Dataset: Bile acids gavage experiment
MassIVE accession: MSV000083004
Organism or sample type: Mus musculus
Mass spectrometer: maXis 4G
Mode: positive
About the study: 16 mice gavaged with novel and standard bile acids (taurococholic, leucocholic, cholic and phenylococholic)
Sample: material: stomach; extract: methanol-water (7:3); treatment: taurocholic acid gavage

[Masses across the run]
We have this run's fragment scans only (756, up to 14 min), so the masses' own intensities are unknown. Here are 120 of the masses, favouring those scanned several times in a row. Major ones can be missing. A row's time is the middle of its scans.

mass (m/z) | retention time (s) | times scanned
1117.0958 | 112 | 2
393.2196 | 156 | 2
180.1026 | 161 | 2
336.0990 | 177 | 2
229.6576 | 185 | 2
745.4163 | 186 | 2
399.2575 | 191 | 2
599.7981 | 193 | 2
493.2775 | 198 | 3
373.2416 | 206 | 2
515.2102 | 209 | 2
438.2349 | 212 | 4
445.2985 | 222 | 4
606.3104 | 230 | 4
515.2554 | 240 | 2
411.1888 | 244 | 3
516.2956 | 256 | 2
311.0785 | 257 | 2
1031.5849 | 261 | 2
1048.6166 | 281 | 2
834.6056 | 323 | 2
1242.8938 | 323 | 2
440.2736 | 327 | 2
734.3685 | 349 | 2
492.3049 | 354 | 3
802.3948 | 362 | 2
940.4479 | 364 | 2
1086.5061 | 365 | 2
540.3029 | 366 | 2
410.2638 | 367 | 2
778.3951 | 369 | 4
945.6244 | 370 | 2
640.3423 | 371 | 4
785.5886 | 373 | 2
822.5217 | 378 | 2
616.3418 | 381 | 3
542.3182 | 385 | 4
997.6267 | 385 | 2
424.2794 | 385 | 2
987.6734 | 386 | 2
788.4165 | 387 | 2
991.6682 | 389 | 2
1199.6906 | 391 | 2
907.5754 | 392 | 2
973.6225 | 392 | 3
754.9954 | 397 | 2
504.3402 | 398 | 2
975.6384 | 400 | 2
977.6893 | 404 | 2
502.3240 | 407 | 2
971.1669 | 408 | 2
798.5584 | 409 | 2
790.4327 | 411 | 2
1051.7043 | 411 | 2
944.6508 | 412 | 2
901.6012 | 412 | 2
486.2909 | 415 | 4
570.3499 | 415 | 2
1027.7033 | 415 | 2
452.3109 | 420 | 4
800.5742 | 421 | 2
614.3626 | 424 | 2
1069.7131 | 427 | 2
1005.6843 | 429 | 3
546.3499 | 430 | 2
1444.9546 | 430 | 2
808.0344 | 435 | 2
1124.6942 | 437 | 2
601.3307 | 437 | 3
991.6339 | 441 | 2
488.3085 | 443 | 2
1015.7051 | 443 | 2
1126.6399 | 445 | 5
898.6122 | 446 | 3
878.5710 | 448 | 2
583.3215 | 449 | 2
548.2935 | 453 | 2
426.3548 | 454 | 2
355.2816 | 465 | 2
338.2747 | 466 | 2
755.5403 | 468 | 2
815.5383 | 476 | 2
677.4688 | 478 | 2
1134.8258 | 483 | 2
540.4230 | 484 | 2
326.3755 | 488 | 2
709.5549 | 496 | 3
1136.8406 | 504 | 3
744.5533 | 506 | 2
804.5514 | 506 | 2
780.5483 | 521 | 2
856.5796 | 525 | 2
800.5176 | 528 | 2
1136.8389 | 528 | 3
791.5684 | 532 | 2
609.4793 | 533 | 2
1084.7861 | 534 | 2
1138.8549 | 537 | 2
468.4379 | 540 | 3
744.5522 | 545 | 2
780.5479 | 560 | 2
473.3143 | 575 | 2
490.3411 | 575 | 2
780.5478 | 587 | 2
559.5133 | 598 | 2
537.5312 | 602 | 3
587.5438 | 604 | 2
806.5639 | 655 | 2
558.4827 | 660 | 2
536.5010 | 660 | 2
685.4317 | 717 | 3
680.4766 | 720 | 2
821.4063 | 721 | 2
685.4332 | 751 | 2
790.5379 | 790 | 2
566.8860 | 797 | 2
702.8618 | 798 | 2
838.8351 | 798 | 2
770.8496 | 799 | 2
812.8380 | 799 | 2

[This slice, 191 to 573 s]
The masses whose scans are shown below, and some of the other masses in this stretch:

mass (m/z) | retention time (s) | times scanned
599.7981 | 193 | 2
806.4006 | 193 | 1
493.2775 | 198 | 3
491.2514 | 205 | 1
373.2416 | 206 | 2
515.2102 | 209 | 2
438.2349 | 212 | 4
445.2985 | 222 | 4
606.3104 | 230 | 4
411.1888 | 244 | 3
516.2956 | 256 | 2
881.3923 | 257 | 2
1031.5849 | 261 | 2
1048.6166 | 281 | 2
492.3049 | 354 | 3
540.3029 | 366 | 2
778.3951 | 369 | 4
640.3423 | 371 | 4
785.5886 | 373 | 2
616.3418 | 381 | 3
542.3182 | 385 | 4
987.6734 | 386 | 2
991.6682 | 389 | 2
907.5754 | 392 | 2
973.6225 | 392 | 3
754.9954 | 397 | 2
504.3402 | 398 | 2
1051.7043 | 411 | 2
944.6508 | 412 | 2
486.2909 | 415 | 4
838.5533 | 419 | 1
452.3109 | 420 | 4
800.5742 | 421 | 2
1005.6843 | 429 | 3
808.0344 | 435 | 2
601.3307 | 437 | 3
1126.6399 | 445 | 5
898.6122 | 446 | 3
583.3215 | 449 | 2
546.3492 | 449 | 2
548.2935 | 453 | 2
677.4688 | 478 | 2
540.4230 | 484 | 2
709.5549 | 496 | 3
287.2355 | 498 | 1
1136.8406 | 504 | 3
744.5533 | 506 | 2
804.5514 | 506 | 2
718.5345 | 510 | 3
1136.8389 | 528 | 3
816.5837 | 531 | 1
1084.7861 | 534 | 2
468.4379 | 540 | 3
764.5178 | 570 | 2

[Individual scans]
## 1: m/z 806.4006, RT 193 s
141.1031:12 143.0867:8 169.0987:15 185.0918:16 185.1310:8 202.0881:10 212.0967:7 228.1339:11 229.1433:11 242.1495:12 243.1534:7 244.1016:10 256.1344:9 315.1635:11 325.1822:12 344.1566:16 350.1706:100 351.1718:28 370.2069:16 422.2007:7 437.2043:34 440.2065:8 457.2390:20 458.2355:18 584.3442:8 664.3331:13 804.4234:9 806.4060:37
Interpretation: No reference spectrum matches. No confident formula. By mass alone: 141.1031 C7H13N2O+.

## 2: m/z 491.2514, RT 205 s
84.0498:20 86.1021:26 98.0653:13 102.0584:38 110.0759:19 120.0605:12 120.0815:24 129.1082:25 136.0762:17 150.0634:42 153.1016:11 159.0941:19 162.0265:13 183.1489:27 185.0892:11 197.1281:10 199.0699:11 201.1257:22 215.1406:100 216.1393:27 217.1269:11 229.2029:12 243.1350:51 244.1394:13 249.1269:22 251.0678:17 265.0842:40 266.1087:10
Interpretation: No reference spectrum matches. No confident formula. By mass alone: 136.0762 C8H10NO+, 120.0815 C8H10N+.

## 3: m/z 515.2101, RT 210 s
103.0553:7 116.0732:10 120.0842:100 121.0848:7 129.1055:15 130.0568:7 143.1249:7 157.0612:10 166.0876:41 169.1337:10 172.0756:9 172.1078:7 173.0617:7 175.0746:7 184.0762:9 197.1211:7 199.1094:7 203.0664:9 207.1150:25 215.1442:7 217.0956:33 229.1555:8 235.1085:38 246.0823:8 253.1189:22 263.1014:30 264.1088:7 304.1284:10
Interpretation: Best ion formula, uncertain: C25H31N4O8+.

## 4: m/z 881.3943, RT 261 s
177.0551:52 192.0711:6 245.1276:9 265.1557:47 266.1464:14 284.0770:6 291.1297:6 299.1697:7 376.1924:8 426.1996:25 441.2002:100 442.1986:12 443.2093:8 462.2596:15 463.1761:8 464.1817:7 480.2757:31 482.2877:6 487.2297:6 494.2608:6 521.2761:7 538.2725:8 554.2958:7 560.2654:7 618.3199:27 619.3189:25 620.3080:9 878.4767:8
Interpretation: Best ion formula, uncertain: C50H49N12O4+. (p = 0.55).
Assigned peaks: 177.0551 = C10H9O3+; 265.1557 = C14H21N2O3+; 266.1464 = C9H16N9O+; 376.1924 = C24H26NO3+; 426.1996 = C19H24N9O3+; 441.2002 = C20H25N8O4+; 442.1986 = C24H24N7O2+; 443.2093 = C26H27N4O3+; 480.2757 = C30H34N5O+; 554.2958 = C25H36N11O4+; 618.3199 = C36H40N7O3+

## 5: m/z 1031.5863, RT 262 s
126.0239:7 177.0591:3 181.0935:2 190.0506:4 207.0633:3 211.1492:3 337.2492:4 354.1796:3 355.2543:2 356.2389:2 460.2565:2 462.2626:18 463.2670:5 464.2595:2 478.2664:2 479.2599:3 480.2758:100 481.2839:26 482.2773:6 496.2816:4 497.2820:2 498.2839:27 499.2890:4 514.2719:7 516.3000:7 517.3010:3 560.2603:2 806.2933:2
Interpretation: Composition C52H91N2O14S2+; not identified further. (p = 1.00) Likely class: Steroids and steroid derivatives.

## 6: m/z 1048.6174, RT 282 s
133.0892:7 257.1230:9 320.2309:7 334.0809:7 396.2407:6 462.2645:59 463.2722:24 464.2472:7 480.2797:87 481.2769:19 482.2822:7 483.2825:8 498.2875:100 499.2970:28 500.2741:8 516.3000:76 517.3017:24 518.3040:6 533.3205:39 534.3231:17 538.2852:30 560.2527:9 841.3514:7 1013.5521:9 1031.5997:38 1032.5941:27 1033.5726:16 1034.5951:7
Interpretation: Composition C52H94N3O14S2+; not identified further. This ion alone may not settle the call. (p = 0.92).
Assigned peaks: 257.1230 = C9H21O8+

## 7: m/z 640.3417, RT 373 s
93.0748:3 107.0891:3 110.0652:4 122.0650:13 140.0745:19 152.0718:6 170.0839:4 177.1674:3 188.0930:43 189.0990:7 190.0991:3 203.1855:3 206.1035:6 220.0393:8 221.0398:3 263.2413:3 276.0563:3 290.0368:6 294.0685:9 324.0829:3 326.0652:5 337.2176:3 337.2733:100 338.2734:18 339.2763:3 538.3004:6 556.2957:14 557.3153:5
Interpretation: Likely formula C29H54NO12P ([M+H]+, ion C29H55NO12P+). (p = 0.95). Likely class: Glycerophospholipids.
Chance of each structure for C29H54NO12P [M+H]+: 44% CCCCCC=CCC=CCCCCCCCC(=O)OCC(O)COP(=O)(O)OCCNCC1(O)OCC(O)C(O)C1O; 27% CCCCCC=CCC=CCCCCCCCC(=O)OC(CO)COP(=O)(O)OCCNCC1(O)OCC(O)C(O)C1O; 6% Hexosyl LPE 18:2, CCCCCC=CCC=CCCCCCCCC(=O)OC(CO)COP(=O)(O)OCCNC1OC(CO)C(O)C(O)C1O; 23% other
Assigned peaks: 152.0718 = C8H10NO2+; 188.0930 = C8H14NO4+; 206.1035 = C8H16NO5+; 337.2733 = C21H37O3+

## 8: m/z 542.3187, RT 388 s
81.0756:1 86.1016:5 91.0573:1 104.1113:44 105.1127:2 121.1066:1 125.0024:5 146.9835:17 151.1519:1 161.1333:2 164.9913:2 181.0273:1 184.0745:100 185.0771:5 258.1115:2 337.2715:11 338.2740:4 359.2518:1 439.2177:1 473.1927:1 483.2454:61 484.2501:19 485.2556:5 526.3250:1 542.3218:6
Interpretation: Composition C26H50NNaO7P+; not identified further. (p = 0.97). Likely class: Glycerophospholipids.
Assigned peaks: 146.9835 = C4H4O4P+; 337.2715 = C19H38NaO3+; 542.3218 = C26H50NNaO7P+ precursor

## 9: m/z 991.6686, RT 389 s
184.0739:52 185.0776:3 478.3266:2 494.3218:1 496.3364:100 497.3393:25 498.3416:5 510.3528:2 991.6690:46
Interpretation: Composition C48H101N2O14P2+; not identified further. (p = 0.98). Likely class: Glycerophospholipids.
Assigned peaks: 184.0739 = C5H15NO4P+; 991.6690 = C48H101N2O14P2+ precursor

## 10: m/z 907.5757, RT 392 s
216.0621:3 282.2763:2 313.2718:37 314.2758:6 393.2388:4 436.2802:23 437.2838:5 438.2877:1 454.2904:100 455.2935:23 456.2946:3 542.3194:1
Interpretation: Composition C42H89N2O14P2+; not identified further. (p = 1.00) Likely class: Glycerophospholipids.

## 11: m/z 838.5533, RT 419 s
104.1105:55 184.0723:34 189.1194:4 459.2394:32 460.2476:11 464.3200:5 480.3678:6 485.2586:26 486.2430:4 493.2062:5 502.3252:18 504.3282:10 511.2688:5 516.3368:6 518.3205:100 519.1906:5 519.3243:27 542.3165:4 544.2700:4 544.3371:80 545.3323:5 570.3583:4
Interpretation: Best ion formula, uncertain: C46H81NO10P+. (p = 0.70). Likely class: Glycerophospholipids.
Assigned peaks: 459.2394 = C26H35O7+; 480.3678 = C28H50NO5+; 504.3282 = C22H51NO9P+; 511.2688 = C23H44O10P+; 570.3583 = C30H53NO7P+

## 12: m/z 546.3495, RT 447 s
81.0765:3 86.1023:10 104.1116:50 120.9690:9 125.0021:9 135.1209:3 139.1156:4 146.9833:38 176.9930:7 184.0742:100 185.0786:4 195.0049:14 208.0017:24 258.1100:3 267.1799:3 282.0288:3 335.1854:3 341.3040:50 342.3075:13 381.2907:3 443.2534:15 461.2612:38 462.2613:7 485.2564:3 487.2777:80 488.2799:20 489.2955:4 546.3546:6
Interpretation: Composition C26H54NNaO7P+; not identified further. (p = 1.00). Likely class: Glycerophospholipids.
Assigned peaks: 120.9690 = C2H2O4P+; 176.9930 = C3H7NaO5P+; 341.3040 = C21H41O3+; 443.2534 = C21H41NaO6P+; 462.2613 = C20H42NNaO7P+ (C6H12 lost); 487.2777 = C23H45NaO7P+ (C3H9N lost); 546.3546 = C26H54NNaO7P+ precursor

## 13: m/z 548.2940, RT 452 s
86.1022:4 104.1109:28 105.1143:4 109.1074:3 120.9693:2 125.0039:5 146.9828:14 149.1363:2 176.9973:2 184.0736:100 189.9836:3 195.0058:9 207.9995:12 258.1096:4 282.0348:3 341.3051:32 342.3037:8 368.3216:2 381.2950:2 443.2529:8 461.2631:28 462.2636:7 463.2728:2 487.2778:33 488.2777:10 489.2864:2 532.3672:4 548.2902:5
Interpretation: Composition C24H48NNaO9P+; not identified further. (p = 1.00). Likely class: Glycerophospholipids.
Assigned peaks: 146.9828 = C2H5NaO4P+; 207.9995 = C3H8NNaO6P+; 341.3051 = C21H41O3+; 443.2529 = C21H41NaO6P+; 461.2631 = C21H43NaO7P+ (C3H5NO2 lost); 487.2778 = C23H45NaO7P+ (CH3NO2 lost); 548.2902 = C24H48NNaO9P+ precursor

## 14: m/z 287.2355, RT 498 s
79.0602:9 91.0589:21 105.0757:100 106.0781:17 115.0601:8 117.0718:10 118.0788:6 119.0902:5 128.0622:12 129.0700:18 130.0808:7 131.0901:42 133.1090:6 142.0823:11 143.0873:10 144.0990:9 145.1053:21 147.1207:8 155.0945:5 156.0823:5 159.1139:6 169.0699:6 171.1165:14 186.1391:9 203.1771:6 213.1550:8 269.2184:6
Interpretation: Composition C20H31O+; not identified further. Much of the strong signal is not assigned to this ion.

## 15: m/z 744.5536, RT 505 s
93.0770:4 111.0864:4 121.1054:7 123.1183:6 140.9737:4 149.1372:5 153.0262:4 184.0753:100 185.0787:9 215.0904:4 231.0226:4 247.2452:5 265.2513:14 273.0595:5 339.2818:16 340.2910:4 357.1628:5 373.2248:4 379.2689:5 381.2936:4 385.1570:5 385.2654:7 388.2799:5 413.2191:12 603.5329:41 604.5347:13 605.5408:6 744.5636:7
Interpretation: The ion is best explained as C41H79NO8P+.
Assigned peaks: 184.0753 = C12H10NO+; 603.5329 = C39H71O4+

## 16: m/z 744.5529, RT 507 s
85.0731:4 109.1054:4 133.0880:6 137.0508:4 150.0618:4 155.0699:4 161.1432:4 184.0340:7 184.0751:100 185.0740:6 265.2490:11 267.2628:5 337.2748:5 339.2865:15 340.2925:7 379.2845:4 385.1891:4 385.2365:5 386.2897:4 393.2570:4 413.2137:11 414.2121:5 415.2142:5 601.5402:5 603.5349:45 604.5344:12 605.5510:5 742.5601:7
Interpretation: Best ion formula, uncertain: C41H79NO8P+. (p = 0.56). Likely class: Glycerophospholipids.
Assigned peaks: 184.0751 = C12H10NO+; 337.2748 = C21H37O3+; 379.2845 = C23H39O4+; 603.5349 = C39H71O4+; 605.5510 = C39H73O4+

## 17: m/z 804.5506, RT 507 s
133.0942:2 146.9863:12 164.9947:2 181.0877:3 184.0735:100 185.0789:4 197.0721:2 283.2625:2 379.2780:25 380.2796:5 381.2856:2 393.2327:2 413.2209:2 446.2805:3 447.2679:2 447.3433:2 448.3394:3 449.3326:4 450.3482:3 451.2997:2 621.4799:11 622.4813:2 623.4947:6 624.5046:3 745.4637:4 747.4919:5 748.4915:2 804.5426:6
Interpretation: Lipid PC 38:7 (C46H78NO8P, [M+H]+); chains and positions are not fixed. (p = 0.93).
Assigned peaks: 184.0735 = C5H15NO4P+

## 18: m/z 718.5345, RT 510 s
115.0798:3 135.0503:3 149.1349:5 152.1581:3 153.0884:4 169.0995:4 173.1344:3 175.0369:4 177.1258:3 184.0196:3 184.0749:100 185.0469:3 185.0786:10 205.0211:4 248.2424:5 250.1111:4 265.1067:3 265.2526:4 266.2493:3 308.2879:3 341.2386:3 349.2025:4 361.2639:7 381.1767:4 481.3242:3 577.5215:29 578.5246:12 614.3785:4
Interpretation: The ion is best explained as C39H77NO8P+.
Assigned peaks: 169.0995 = C6H18O3P+; 265.2526 = C18H33O+; 349.2025 = C20H29O5+; 577.5215 = C37H69O4+

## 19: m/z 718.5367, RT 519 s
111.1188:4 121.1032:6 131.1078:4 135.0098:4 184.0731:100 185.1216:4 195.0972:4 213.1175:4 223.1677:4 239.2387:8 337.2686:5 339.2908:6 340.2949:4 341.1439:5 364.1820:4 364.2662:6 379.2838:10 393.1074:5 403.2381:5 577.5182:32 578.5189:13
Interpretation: Formula only (level 4): ion C39H77NO8P+; adduct uncertain.
Assigned peaks: 184.0731 = C5H15NO4P+; 339.2908 = C21H39O3+; 379.2838 = C23H39O4+; 577.5182 = C37H69O4+

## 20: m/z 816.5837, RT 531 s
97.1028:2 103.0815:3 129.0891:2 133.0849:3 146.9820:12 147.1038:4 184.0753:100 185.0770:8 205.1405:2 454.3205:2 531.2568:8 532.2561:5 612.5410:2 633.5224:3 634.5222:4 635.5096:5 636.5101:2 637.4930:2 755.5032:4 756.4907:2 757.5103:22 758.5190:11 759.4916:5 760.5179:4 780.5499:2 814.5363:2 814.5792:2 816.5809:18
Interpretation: Best ion formula, uncertain: C46H84NNaO7P+. (p = 0.85). Likely class: Glycerophospholipids.
Assigned peaks: 146.9820 = C2H5NaO4P+; 184.0753 = C12H10NO+; 758.5190 = C43H76NaO7P+•

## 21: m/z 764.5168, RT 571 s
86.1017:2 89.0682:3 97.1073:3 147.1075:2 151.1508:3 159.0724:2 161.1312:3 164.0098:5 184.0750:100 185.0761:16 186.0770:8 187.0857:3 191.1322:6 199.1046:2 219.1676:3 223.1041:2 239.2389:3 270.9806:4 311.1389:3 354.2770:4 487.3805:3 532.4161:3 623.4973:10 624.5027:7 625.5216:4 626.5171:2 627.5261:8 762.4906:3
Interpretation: Composition C43H75NO8P+; not identified further. (p = 0.99). Likely class: Glycerophospholipids.
Assigned peaks: 184.0750 = C12H10NO+

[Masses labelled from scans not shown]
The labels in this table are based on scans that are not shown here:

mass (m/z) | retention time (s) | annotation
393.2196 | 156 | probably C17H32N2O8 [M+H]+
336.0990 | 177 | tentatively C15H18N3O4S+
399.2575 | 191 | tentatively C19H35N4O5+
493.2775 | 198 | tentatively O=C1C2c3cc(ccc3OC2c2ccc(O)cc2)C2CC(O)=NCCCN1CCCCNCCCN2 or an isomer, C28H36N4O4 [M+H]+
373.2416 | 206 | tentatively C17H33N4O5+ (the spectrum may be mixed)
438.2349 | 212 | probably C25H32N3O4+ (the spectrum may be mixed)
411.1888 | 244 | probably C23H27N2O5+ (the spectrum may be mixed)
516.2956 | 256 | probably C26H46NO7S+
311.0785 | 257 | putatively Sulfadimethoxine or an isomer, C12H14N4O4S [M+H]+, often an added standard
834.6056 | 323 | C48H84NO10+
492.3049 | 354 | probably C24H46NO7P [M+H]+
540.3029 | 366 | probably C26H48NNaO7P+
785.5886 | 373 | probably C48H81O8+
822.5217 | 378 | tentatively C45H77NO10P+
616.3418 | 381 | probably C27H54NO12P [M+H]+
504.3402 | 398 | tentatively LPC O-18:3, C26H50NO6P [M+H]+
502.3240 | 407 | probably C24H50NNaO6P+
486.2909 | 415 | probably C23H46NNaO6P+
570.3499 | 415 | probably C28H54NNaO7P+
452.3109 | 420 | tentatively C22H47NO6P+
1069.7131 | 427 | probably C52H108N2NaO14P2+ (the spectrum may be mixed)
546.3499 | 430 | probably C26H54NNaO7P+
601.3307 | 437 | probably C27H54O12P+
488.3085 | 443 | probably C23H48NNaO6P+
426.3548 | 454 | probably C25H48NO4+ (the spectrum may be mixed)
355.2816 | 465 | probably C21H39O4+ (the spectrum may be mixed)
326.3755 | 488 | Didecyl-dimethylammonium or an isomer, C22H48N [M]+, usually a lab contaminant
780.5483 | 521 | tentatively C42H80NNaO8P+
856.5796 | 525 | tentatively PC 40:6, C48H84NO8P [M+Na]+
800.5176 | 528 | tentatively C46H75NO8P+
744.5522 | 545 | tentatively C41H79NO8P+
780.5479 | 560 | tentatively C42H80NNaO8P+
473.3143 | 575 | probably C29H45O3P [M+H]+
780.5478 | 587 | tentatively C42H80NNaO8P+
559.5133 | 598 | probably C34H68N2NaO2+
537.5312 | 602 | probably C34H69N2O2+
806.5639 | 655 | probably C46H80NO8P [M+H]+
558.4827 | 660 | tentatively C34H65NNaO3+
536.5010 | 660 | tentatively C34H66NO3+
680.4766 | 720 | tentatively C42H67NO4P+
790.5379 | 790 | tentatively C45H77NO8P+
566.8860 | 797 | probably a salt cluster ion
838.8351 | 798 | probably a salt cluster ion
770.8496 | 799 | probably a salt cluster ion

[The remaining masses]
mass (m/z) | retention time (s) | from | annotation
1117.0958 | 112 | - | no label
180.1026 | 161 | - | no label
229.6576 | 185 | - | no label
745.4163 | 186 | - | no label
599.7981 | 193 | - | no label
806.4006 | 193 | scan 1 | no label
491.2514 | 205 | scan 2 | no label
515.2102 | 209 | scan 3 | tentatively C25H31N4O8+
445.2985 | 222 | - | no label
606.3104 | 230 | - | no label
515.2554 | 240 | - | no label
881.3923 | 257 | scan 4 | tentatively C50H49N12O4+
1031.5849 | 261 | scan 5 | C52H91N2O14S2+
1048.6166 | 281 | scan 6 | probably C52H94N3O14S2+
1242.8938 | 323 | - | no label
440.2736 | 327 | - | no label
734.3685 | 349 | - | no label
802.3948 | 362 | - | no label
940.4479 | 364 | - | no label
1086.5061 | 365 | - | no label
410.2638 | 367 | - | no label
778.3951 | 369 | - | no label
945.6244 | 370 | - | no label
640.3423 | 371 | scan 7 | probably C29H54NO12P [M+H]+
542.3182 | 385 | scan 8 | C26H50NNaO7P+
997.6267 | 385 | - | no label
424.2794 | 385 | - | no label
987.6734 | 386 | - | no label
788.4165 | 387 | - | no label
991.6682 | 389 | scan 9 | C48H101N2O14P2+
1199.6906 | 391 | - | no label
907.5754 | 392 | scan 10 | C42H89N2O14P2+
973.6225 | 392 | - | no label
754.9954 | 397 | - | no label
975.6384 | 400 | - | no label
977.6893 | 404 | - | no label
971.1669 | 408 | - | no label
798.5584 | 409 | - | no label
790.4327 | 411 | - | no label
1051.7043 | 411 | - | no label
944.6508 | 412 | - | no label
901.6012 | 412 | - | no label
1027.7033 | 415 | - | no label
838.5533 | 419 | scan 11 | tentatively C46H81NO10P+
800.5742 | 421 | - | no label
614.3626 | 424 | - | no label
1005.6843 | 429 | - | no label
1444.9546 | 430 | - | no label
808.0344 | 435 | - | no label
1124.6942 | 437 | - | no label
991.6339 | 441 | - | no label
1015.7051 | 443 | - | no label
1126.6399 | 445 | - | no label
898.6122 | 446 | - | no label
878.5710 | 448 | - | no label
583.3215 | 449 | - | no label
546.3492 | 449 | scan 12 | C26H54NNaO7P+
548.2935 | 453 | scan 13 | C24H48NNaO9P+
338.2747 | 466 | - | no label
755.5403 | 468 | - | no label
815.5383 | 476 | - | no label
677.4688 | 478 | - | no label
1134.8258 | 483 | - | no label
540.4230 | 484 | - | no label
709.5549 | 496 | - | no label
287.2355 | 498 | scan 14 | probably C20H31O+ (the spectrum may be mixed)
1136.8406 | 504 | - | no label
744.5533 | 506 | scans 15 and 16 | C41H79NO8P+
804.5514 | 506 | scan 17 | PC 38:7, C46H78NO8P [M+H]+
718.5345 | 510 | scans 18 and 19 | C39H77NO8P+
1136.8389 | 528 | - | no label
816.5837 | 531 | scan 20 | tentatively C46H84NNaO7P+
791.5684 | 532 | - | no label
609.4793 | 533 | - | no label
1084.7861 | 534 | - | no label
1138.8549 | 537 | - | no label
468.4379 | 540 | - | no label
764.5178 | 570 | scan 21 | C43H75NO8P+
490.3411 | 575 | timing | probably [M+NH4]+ of the molecule that gives 473.3143 (C29H45O3P)
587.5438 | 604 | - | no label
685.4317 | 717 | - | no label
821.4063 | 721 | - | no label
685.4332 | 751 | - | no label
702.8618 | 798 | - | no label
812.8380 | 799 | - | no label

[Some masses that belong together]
- At 575 s, 2 masses probably come from one molecule, C29H45O3P: 473.3143 [M+H]+ and 490.3411 [M+NH4]+.